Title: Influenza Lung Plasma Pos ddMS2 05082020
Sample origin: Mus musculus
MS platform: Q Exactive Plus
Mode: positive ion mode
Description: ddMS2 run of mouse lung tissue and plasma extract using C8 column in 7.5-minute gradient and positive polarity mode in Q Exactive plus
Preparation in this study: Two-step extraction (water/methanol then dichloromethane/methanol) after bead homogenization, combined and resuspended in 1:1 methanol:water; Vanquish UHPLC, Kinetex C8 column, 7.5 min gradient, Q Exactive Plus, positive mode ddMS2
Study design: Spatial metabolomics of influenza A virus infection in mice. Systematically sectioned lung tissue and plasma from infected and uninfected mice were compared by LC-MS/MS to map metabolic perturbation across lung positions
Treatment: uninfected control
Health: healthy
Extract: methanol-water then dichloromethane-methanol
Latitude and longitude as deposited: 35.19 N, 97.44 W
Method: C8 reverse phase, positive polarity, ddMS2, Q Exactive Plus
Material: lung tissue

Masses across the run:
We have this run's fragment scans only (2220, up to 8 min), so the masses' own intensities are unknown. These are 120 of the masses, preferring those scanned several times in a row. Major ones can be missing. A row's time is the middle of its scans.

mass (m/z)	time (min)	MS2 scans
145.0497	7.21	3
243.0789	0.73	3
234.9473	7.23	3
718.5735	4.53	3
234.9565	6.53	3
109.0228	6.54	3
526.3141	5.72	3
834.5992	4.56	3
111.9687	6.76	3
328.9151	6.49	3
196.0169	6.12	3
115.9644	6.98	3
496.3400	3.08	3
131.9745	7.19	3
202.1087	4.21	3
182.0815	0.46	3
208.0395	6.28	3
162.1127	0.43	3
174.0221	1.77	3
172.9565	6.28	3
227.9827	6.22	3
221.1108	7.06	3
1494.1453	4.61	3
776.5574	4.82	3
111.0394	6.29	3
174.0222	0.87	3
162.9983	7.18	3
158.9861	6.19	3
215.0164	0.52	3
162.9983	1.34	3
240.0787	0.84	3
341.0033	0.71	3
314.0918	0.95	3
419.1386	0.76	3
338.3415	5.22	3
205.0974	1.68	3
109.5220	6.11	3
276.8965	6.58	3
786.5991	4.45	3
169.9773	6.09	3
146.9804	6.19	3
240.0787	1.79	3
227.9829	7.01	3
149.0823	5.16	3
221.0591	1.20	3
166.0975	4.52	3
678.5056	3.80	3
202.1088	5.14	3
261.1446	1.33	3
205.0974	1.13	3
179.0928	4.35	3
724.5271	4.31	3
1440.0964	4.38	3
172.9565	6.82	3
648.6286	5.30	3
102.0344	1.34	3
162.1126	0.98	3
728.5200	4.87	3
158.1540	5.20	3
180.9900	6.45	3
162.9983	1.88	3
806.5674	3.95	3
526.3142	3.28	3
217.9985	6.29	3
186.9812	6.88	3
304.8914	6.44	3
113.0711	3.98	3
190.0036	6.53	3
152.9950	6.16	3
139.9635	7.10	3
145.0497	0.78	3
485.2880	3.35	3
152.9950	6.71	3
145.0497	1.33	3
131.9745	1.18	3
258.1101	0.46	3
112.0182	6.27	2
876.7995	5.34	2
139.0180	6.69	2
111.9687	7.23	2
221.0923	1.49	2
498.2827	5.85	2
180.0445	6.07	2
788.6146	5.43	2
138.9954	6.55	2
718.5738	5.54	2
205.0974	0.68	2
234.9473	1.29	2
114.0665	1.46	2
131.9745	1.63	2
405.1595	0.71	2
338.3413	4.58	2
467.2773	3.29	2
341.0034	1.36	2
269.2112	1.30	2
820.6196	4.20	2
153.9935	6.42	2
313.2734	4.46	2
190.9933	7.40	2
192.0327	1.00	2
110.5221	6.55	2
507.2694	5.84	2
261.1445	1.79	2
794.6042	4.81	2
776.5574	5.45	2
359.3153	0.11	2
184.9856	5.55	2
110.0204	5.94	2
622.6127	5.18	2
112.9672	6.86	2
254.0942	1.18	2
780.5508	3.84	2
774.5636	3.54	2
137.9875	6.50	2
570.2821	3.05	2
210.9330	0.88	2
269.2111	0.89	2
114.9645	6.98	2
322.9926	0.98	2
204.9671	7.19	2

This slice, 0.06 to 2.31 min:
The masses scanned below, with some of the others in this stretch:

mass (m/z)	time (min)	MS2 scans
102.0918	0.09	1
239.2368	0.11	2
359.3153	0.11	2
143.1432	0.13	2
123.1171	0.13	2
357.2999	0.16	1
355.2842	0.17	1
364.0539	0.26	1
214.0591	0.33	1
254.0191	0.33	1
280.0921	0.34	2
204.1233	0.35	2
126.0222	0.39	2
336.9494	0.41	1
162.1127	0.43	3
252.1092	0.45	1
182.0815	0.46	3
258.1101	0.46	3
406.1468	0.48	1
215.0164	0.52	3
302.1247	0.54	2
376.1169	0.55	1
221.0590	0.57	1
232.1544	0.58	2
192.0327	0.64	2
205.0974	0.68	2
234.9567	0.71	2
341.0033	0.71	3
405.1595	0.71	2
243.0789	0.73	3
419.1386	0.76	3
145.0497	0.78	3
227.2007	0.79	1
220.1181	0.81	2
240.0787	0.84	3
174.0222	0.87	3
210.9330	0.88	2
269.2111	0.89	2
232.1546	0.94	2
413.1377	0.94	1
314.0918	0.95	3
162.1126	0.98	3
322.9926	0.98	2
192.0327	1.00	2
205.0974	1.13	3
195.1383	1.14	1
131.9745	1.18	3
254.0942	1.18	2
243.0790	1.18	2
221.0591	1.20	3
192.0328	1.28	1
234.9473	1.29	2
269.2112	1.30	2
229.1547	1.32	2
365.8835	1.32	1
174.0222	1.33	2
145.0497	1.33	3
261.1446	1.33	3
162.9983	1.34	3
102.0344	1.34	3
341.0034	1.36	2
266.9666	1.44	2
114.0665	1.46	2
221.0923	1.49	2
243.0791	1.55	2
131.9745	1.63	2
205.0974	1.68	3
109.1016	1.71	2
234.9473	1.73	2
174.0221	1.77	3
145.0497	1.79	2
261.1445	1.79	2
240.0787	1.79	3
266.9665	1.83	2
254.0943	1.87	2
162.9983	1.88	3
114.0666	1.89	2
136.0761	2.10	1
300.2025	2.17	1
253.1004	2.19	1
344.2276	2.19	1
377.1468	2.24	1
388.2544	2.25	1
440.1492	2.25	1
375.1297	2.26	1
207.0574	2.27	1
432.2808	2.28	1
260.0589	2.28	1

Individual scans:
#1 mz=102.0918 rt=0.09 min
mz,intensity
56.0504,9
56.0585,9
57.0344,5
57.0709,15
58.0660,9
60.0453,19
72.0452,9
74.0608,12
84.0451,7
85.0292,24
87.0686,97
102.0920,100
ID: Best ion formula, uncertain: C5H12NO+. Estimated probability 0.80.
Peak formulas, by exact mass:
  56.0504 C3H6N+ (C2H6O lost)
  57.0344 C3H5O+ (C2H7N lost)
  57.0709 C4H9+ (CH3NO lost)
  58.0660 C3H8N+ (C2H4O lost)
  60.0453 C2H6NO+ (C3H6 lost)
  72.0452 C3H6NO+ (C2H6 lost)
  74.0608 C3H8NO+ (C2H4 lost)
  102.0920 C5H12NO+ (precursor)

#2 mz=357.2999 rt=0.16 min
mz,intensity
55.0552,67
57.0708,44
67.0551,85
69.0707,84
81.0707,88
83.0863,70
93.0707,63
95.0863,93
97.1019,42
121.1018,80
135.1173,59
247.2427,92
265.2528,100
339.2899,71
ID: Composition C21H41O4+; not identified further. Estimated probability 1.00. Class: Glycerolipids.
Peak formulas, by exact mass:
  55.0552 C4H7+
  57.0708 C4H9+
  67.0551 C5H7+
  69.0707 C5H9+
  81.0707 C6H9+
  83.0863 C6H11+
  93.0707 C7H9+
  95.0863 C7H11+
  97.1019 C7H13+
  121.1018 C9H13+
  135.1173 C10H15+
  247.2427 C18H31+
  339.2899 C21H39O3+ (H2O lost)

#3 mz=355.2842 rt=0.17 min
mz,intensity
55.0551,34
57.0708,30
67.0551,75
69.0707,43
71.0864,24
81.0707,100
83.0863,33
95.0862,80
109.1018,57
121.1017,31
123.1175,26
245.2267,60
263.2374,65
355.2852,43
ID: Ion C21H39O4+, likely [M+H]+ of C21H38O4; structure open. Estimated probability 0.97.
Peak formulas, by exact mass:
  55.0551 C4H7+
  57.0708 C4H9+
  67.0551 C5H7+
  69.0707 C5H9+
  71.0864 C5H11+
  81.0707 C6H9+
  83.0863 C6H11+
  95.0862 C7H11+
  109.1018 C8H13+
  121.1017 C9H13+
  123.1175 C9H15+
  263.2374 C18H31O+ (C3H8O3 lost)
  355.2852 C21H39O4+ (precursor)

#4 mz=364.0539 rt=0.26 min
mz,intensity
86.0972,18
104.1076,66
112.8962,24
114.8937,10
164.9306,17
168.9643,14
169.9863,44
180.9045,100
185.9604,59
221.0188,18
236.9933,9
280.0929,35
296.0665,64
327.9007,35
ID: Best ion formula, uncertain: C9H21KNNaO8P+. Another ion of the same compound would help confirm this.

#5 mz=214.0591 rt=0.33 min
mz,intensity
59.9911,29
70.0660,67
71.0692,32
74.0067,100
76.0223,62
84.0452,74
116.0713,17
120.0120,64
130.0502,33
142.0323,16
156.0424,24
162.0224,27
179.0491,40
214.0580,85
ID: Best ion formula, uncertain: C6H13KN3O3+. Another ion of the same compound would help confirm this.

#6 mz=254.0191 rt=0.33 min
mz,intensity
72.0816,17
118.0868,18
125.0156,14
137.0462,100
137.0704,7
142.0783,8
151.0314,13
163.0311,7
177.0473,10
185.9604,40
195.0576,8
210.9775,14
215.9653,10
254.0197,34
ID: No formula scored well. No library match.

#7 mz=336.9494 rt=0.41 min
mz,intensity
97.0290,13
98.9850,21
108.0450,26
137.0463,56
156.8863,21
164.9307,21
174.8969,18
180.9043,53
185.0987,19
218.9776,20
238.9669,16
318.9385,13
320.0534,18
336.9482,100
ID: Likely inorganic or metal-containing ion. Estimated probability 0.65.

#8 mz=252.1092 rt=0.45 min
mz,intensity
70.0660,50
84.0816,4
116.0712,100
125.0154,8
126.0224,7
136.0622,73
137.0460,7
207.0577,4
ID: [M+H]+ of C10H13N5O3; a weak lead is Deoxyadenosine, Nc1ncnc2c1ncn2C1CC(O)C(CO)O1 or something close to it. Estimated probability 0.61. Class: Purine nucleosides.
Peak formulas, by exact mass:
  70.0660 C4H8N+ (C6H6N4O3 lost)
  84.0816 C5H10N+ (C5H4N4O3 lost)
  116.0712 C5H10NO2+ (C5H4N4O lost)
  136.0622 C5H6N5+ (C5H8O3 lost)
  137.0460 C5H5N4O+ (C5H9NO2 lost)
Candidates for C10H13N5O3 [M+H]+, with the chance of each:
  39% Deoxyadenosine, Nc1ncnc2c1ncn2C1CC(O)C(CO)O1
  3% 5'-deoxyadenosine, CC1OC(n2cnc3c(N)ncnc32)C(O)C1O
  58% something else

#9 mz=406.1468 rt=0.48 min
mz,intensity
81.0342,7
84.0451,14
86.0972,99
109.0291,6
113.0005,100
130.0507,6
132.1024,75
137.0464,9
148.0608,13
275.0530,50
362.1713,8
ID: Formula candidates: C18H25NNaO8+, score 0.59. If right, neutral C18H25NO8, [M+Na]+. Assuming C18H25NNaO8+: peaks explained: 275.0530 C12H12NaO6+, 148.0608 C5H10NO4+, 132.1024 C6H14NO2+, 130.0507 C5H8NO3+, 109.0291 C6H5O2+, 86.0972 C5H12N+, 84.0451 C4H6NO+, 81.0342 C5H5O+. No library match.

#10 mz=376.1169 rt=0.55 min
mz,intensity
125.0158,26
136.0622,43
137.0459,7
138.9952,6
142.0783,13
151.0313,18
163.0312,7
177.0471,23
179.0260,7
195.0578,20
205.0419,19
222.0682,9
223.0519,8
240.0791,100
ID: No formula scored well. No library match.

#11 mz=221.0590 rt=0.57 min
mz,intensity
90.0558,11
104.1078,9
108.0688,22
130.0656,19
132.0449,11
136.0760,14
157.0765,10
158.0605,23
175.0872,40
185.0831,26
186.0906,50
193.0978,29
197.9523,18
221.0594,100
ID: Ion C10H10ClN4+, likely [M+H]+ of C10H9ClN4; structure open. A better scan would help confirm this. Estimated probability 0.74.
Peak formulas, by exact mass:
  108.0688 C6H8N2+•
  130.0656 C9H8N+ (CH2ClN3 lost)
  136.0760 C6H8N4+•
  157.0765 C10H9N2+ (HClN2 lost)
  158.0605 C8H6N4+•
  185.0831 C10H9N4+ (HCl lost)
  186.0906 C10H10N4+•
  221.0594 C10H10ClN4+ (precursor)

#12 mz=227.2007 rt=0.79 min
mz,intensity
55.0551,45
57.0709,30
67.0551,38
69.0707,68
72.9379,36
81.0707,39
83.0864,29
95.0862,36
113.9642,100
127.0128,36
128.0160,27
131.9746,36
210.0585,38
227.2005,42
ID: Fragments with one fitting formula: 95.0862 C7H11+, 83.0864 C6H11+, 81.0707 C6H9+, 69.0707 C5H9+, 67.0551 C5H7+, 57.0709 C4H9+, 55.0551 C4H7+. No formula scored well. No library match.

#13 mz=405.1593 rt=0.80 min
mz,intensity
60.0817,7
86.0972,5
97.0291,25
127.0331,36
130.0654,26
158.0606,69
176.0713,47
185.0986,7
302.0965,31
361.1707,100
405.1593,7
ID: Precursor loses CO2 to 361.1707. Formula candidates: C19H25N4O4S+, score 0.69. If right, neutral C19H24N4O4S, [M+H]+. Assuming C19H25N4O4S+: assigned ions: 361.1707 C18H25N4O2S+, 302.0965 C15H16N3O2S+, 176.0713 C10H10NO2+, 158.0606 C10H8NO+, 130.0654 C9H8N+, 127.0331 C5H7N2S+, 97.0291 C5H5O2+, 86.0972 C5H12N+, 60.0817 C3H10N+. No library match.

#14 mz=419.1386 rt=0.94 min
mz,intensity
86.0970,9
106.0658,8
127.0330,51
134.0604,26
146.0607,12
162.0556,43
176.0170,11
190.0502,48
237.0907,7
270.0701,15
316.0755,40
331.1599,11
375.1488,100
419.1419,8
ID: Fragments with one fitting formula: 106.0658 C7H8N+, 86.0970 C5H12N+. No formula scored well. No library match.

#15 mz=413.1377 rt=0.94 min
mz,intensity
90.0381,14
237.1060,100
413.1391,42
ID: Ion C18H25N2O7S+, likely [M+H]+ of C18H24N2O7S; structure open. Estimated probability 0.77.
Peak formulas, by exact mass:
  90.0381 C3H8NS+
  237.1060 C12H17N2OS+ (C6H8O6 lost)
  413.1391 C18H25N2O7S+ (precursor)
Candidates for C18H24N2O7S [M+H]+, with the chance of each:
  28% Cc1cc(OC2OC(C(=O)O)C(O)C(O)C2O)cc(C)c1NC1=NCCCS1
  26% Cc1ccc(OC2OC(C(=O)O)C(O)C(O)C2O)c(C)c1NC1=NCCCS1
  46% something else

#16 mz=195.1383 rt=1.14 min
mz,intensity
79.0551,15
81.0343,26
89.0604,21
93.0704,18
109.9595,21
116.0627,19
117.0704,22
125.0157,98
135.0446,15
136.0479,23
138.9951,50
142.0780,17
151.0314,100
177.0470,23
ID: Fragments with one fitting formula: 93.0704 C7H9+, 89.0604 C4H9O2+, 81.0343 C5H5O+, 79.0551 C6H7+. Possible markers: 89.0604 (polyethylene glycol unit). No formula scored well. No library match.

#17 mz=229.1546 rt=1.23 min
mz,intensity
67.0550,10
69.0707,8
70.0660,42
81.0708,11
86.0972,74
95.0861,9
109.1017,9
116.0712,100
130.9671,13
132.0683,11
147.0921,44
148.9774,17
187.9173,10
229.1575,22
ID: Ion C11H21N2O3+, likely [M+H]+ of C11H20N2O3; structure open. Estimated probability 0.99. Class: Carboxylic acids and derivatives.
Peak formulas, by exact mass:
  67.0550 C5H7+ (C6H14N2O3 lost)
  69.0707 C5H9+ (C6H12N2O3 lost)
  70.0660 C4H8N+ (C7H13NO3 lost)
  81.0708 C6H9+ (C5H12N2O3 lost)
  86.0972 C5H12N+ (C6H9NO3 lost)
  95.0861 C7H11+ (C4H10N2O3 lost)
  109.1017 C8H13+ (C3H8N2O3 lost)
  116.0712 C5H10NO2+ (C6H11NO lost)
  132.0683 C8H8N2+•
  147.0921 C9H11N2+
  229.1575 C11H21N2O3+ (precursor)
Candidates for C11H20N2O3 [M+H]+, with the chance of each:
  20% H-Ile-Pro-OH, CCC(C)C(N)C(=O)N1CCCC1C(=O)O
  12% Leucylproline, CC(C)CC(N)C(=O)N1CCCC1C(=O)O
  68% something else

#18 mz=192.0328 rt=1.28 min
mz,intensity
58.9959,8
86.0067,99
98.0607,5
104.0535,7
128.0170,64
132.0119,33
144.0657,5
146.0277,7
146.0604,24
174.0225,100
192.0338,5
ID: Ion C6H10NO4S+, likely [M+H]+ of C6H9NO4S; structure open. Estimated probability 0.87. Class: Carboxylic acids and derivatives.
Peak formulas, by exact mass:
  58.9959 C2H3S+ (C4H7NO4 lost)
  86.0067 C3H4NS+ (C3H6O4 lost)
  98.0607 C5H8NO+ (CH2O3S lost)
  104.0535 C4H10NS+ (C2O4 lost)
  128.0170 C5H6NOS+ (CH2O2 + H2O lost)
  132.0119 C4H6NO2S+ (C2H4O2 lost)
  144.0657 C6H10NO3+ (OS lost)
  146.0277 C5H8NO2S+ (CH2O2 lost)
  174.0225 C6H8NO3S+ (H2O lost)
  192.0338 C6H10NO4S+ (precursor)
Candidates for C6H9NO4S [M+H]+, with the chance of each:
  11% 2-(carboxymethyl)-1,3-thiazolidine-4-carboxylic acid, O=C(O)CC1NC(C(=O)O)CS1
  6% 2-(2-oxopropanoylamino)-3-sulfanylpropanoic acid, CC(=O)C(=O)NC(CS)C(=O)O (in silico)
  4% 2-methyl-1,3-thiazolidine-2,4-dicarboxylic acid, CC1(C(=O)O)NC(C(=O)O)CS1
  79% something else

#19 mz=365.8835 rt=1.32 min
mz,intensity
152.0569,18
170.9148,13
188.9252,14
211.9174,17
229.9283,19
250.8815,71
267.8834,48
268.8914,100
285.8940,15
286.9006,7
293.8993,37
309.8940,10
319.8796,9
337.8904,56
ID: Likely inorganic or metal-containing ion. Estimated probability 0.80.

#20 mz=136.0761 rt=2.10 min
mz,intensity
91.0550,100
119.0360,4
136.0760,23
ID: Composition C8H10NO+; not identified further. Estimated probability 1.00. Class: Benzene and substituted derivatives.
Peak formulas, by exact mass:
  91.0550 C7H7+ (CH3NO lost)
  136.0760 C8H10NO+ (precursor)

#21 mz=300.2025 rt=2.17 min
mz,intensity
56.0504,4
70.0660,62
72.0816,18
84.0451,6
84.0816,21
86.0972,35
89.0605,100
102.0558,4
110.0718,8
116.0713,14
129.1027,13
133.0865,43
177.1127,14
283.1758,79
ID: Composition C12H30NO7+; not identified further. Estimated probability 1.00.
Peak formulas, by exact mass:
  89.0605 C4H9O2+
  133.0865 C6H13O3+
  283.1758 C12H27O7+ (NH3 lost)

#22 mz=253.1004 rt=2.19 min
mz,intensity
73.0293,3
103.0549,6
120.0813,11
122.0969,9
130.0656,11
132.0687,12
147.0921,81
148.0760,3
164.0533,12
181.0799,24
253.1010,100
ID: Ion C12H17N2O2S+, likely [M+H]+ of C12H16N2O2S; structure open. Estimated probability 0.89. Class: Benzene and substituted derivatives.
Peak formulas, by exact mass:
  73.0293 C3H5O2+ (C9H12N2S lost)
  103.0549 C8H7+ (C4H10N2O2S lost)
  120.0813 C8H10N+ (C4H7NO2S lost)
  122.0969 C8H12N+ (C4H5NO2S lost)
  130.0656 C9H8N+ (C3H9NO2S lost)
  132.0687 C8H8N2+•
  147.0921 C9H11N2+ (C3H6O2S lost)
  148.0760 C9H10NO+ (C3H7NOS lost)
  164.0533 C9H10NS+ (C3H7NO2 lost)
  181.0799 C9H13N2S+ (C3H4O2 lost)
  253.1010 C12H17N2O2S+ (precursor)
Candidates for C12H16N2O2S [M+H]+, with the chance of each:
  17% Cc1cccc(C)c1N=C(N)SCCC(=O)O (in silico)
  83% something else

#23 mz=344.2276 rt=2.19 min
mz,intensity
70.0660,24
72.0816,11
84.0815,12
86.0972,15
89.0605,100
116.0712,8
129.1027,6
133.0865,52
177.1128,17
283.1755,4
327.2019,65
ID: Composition C14H34NO8+; not identified further. Estimated probability 0.98. Class: Organooxygen compounds. A better scan would help confirm this.
Peak formulas, by exact mass:
  89.0605 C4H9O2+
  133.0865 C6H13O3+
  177.1128 C8H17O4+
  283.1755 C12H27O7+ (C2H7NO lost)
  327.2019 C14H31O8+ (NH3 lost)

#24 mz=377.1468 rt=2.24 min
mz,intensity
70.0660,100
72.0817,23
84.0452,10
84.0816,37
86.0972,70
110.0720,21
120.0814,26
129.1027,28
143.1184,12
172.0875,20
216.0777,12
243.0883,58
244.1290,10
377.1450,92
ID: Fragments with one fitting formula: 172.0875 C10H10N3+, 120.0814 C8H10N+, 110.0720 C5H8N3+, 86.0972 C5H12N+, 84.0816 C5H10N+, 84.0452 C4H6NO+, 72.0817 C4H10N+, 70.0660 C4H8N+. Possible markers: 120.0814 (phenylalanine immonium), 110.0720 (histidine immonium), 86.0972 (leucine or isoleucine immonium). No formula scored well. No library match.

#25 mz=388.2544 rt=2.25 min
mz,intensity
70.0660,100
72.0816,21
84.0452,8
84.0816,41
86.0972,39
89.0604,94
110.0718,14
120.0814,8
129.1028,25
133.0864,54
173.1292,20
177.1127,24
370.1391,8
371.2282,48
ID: Composition C16H38NO9+; not identified further. A better scan would help confirm this. Estimated probability 0.93.
Peak formulas, by exact mass:
  89.0604 C4H9O2+
  133.0864 C6H13O3+
  177.1127 C8H17O4+
  371.2282 C16H35O9+ (NH3 lost)

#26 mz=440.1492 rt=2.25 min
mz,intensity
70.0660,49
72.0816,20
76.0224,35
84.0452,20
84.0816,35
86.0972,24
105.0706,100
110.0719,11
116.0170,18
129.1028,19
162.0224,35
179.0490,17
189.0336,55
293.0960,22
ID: Best ion formula, uncertain: C19H26N3O7S+. Estimated probability 0.56.
Peak formulas, by exact mass:
  70.0660 C4H8N+
  72.0816 C4H10N+
  76.0224 C2H6NS+
  84.0452 C4H6NO+
  84.0816 C5H10N+
  86.0972 C5H12N+
  105.0706 C8H9+
  110.0719 C5H8N3+
  116.0170 C4H6NOS+
  129.1028 C6H13N2O+
  162.0224 C5H8NO3S+
  179.0490 C5H11N2O3S+
  293.0960 C14H17N2O3S+ (C5H9NO4 lost)
Candidates for C19H25N3O7S [M+H]+, with the chance of each:
  23% NC(CCC(=O)NC(CSC(CC=O)c1ccccc1)C(=O)NCC(=O)O)C(=O)O
  7% NC(CCC(=O)NC(CSCC=Cc1ccc(O)cc1)C(=O)NCC(=O)O)C(=O)O
  5% NC(CCC(=O)NC(CSCCC(=O)c1ccccc1)C(=O)NCC(=O)O)C(=O)O
  4% NC(CCC(=O)NC(CSC(C=O)Cc1ccccc1)C(=O)NCC(=O)O)C(=O)O (in silico)
  61% something else

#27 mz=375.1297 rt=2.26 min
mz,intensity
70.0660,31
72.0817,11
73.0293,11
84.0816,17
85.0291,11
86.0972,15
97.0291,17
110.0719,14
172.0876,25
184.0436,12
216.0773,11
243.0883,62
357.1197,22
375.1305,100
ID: Ion C17H19N4O6+, likely [M+H]+ of C17H18N4O6; structure open. Estimated probability 0.96. Class: Pteridines and derivatives.
Peak formulas, by exact mass:
  70.0660 C4H8N+
  72.0817 C4H10N+
  73.0293 C3H5O2+
  84.0816 C5H10N+
  85.0291 C4H5O2+
  86.0972 C5H12N+
  97.0291 C5H5O2+
  110.0719 C5H8N3+
  172.0876 C10H10N3+
  216.0773 C11H10N3O2+ (C6H9NO4 lost)
  375.1305 C17H19N4O6+ (precursor)
Candidates for C17H18N4O6 [M+H]+, with the chance of each:
  44% Vitamin B2 aldehyde, Cc1cc2nc3c(=O)[nH]c(=O)nc-3n(CC(O)C(O)C(O)C=O)c2cc1C
  25% Cc1cc2nc3c(=O)[nH]c(=O)nc-3n(CC3OC(O)C(O)C3O)c2cc1C
  8% Cc1cc2nc3c(=O)[nH]c(=O)nc-3n(C3OCC(O)C(O)C3O)c2cc1C
  23% something else

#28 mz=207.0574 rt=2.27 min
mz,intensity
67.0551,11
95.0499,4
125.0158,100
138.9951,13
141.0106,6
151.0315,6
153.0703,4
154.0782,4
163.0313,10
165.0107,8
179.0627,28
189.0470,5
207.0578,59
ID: Composition C12H12ClO+; not identified further. Estimated probability 0.99.
Peak formulas, by exact mass:
  67.0551 C5H7+ (C7H5ClO lost)
  95.0499 C6H7O+ (C6H5Cl lost)
  125.0158 C7H6Cl+ (C5H6O lost)
  138.9951 C7H4ClO+ (C5H8 lost)
  141.0106 C7H6ClO+ (C5H6 lost)
  151.0315 C9H8Cl+ (C3H4O lost)
  153.0703 C12H9+
  163.0313 C10H8Cl+ (C2H4O lost)
  165.0107 C9H6ClO+ (C3H6 lost)
  179.0627 C11H12Cl+ (CO lost)
  189.0470 C12H10Cl+ (H2O lost)
  207.0578 C12H12ClO+ (precursor)
Candidates, with the chance of each:
  22% 2-(2-chlorophenyl)-2-hydroxycyclohexan-1-one, O=C1CCCCC1(O)c1ccccc1Cl as [M+H-H2O]+
  4% 2-(4-chlorophenyl)cyclohex-2-en-1-one, O=C1CCCC=C1c1ccc(Cl)cc1 as [M+H]+
  4% 2-[(2-chlorophenyl)methylidene]cyclopentan-1-one, O=C1CCCC1=Cc1ccccc1Cl as [M+H]+
  70% something else

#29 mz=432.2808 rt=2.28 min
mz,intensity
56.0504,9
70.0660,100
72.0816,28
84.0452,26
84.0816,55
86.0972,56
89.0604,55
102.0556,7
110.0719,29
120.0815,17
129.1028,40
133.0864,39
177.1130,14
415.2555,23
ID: Composition C18H42NO10+; not identified further. Estimated probability 1.00. Class: Organooxygen compounds.
Peak formulas, by exact mass:
  89.0604 C4H9O2+
  133.0864 C6H13O3+
  177.1130 C8H17O4+
  415.2555 C18H39O10+ (NH3 lost)

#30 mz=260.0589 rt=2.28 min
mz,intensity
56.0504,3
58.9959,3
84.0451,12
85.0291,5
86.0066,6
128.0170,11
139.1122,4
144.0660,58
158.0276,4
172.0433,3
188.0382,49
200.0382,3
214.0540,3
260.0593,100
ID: Formula only (level 4): ion C10H14NO5S+; adduct uncertain.
Peak formulas, by exact mass:
  56.0504 C3H6N+
  58.9959 C2H3S+
  84.0451 C4H6NO+ (C6H8O4S lost)
  85.0291 C4H5O2+ (C6H9NO3S lost)
  86.0066 C3H4NS+ (C7H10O5 lost)
  128.0170 C5H6NOS+ (C5H8O4 lost)
  144.0660 C6H10NO3+ (C4H4O2S lost)
  158.0276 C6H8NO2S+ (C4H6O3 lost)
  172.0433 C7H10NO2S+ (C3H4O3 lost)
  188.0382 C7H10NO3S+ (C3H4O2 lost)
  200.0382 C8H10NO3S+ (C2H4O2 lost)
  214.0540 C9H12NO3S+ (CH2O2 lost)
  260.0593 C10H14NO5S+ (precursor)

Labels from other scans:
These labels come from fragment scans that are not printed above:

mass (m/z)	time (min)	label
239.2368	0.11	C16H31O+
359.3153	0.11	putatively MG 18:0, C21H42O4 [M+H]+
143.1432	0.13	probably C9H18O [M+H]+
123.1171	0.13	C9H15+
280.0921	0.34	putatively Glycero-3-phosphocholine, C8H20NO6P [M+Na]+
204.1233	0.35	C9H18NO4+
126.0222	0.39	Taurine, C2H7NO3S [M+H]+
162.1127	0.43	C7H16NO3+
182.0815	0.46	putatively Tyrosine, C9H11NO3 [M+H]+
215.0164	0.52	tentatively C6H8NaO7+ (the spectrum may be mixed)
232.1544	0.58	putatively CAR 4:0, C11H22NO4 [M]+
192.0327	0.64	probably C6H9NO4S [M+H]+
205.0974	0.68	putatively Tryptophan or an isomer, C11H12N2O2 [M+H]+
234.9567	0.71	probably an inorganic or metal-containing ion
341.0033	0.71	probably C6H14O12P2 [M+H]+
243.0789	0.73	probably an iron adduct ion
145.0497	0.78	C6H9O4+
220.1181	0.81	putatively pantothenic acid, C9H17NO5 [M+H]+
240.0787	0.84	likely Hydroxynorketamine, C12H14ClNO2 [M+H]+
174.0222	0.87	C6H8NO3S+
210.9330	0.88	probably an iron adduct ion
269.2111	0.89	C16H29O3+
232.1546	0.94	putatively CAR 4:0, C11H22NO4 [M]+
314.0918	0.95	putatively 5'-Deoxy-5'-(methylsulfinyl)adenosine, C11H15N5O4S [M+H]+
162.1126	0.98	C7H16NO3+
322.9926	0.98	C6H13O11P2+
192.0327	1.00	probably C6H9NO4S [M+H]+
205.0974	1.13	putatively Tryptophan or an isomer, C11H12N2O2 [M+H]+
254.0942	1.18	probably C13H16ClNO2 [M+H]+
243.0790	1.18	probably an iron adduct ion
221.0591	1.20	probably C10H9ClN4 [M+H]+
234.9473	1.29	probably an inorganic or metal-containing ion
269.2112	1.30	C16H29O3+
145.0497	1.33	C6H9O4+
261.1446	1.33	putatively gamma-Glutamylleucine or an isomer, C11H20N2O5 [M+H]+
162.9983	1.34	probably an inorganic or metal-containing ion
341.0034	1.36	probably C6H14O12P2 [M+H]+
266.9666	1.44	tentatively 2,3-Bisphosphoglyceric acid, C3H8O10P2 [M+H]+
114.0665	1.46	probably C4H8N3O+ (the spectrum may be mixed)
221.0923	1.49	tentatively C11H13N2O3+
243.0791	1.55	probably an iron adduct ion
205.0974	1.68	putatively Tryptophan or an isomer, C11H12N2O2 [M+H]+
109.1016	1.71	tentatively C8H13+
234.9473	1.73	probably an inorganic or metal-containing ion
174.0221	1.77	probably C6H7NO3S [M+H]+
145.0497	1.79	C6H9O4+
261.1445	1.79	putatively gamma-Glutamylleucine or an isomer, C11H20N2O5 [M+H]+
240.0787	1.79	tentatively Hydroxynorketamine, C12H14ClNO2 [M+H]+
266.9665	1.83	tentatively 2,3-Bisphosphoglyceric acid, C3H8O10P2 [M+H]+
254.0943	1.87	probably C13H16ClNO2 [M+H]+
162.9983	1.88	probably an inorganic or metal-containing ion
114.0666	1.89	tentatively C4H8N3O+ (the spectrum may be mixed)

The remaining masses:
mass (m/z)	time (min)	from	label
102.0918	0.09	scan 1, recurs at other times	tentatively C5H12NO+ (perhaps background, or a peak's tail)
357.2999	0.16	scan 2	C21H41O4+
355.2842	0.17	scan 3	probably C21H38O4 [M+H]+
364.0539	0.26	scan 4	tentatively C9H21KNNaO8P+
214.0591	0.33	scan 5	tentatively C6H13KN3O3+
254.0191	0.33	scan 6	no label
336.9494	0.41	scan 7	probably an inorganic or metal-containing ion
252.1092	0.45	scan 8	tentatively Deoxyadenosine or an isomer, C10H13N5O3 [M+H]+
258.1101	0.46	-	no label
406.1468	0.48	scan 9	no label
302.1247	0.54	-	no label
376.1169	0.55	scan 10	no label
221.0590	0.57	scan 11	probably C10H9ClN4 [M+H]+
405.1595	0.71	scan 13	no label
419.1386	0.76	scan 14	no label
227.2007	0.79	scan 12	no label
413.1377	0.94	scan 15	probably C18H24N2O7S [M+H]+
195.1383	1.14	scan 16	no label
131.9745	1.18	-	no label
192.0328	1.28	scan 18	probably C6H9NO4S [M+H]+
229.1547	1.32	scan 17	probably C11H20N2O3 [M+H]+
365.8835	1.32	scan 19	probably an inorganic or metal-containing ion
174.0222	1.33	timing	probably [M+H-H2O]+ of the molecule that gives 192.0328 (C6H9NO4S)
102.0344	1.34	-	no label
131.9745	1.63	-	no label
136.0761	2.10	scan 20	C8H10NO+
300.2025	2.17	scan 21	C12H30NO7+
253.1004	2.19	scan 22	probably C12H16N2O2S [M+H]+
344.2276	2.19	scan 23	probably C14H34NO8+
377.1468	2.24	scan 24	no label
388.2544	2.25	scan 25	probably C16H38NO9+
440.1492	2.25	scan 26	tentatively C19H26N3O7S+
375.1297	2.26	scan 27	probably C17H18N4O6 [M+H]+
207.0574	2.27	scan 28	C12H12ClO+
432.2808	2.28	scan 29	C18H42NO10+
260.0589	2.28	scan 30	C10H14NO5S+

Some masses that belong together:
- At 1.28 min, 2 masses probably come from one molecule, C6H9NO4S: 192.0328 [M+H]+ and 174.0222 [M+H-H2O]+.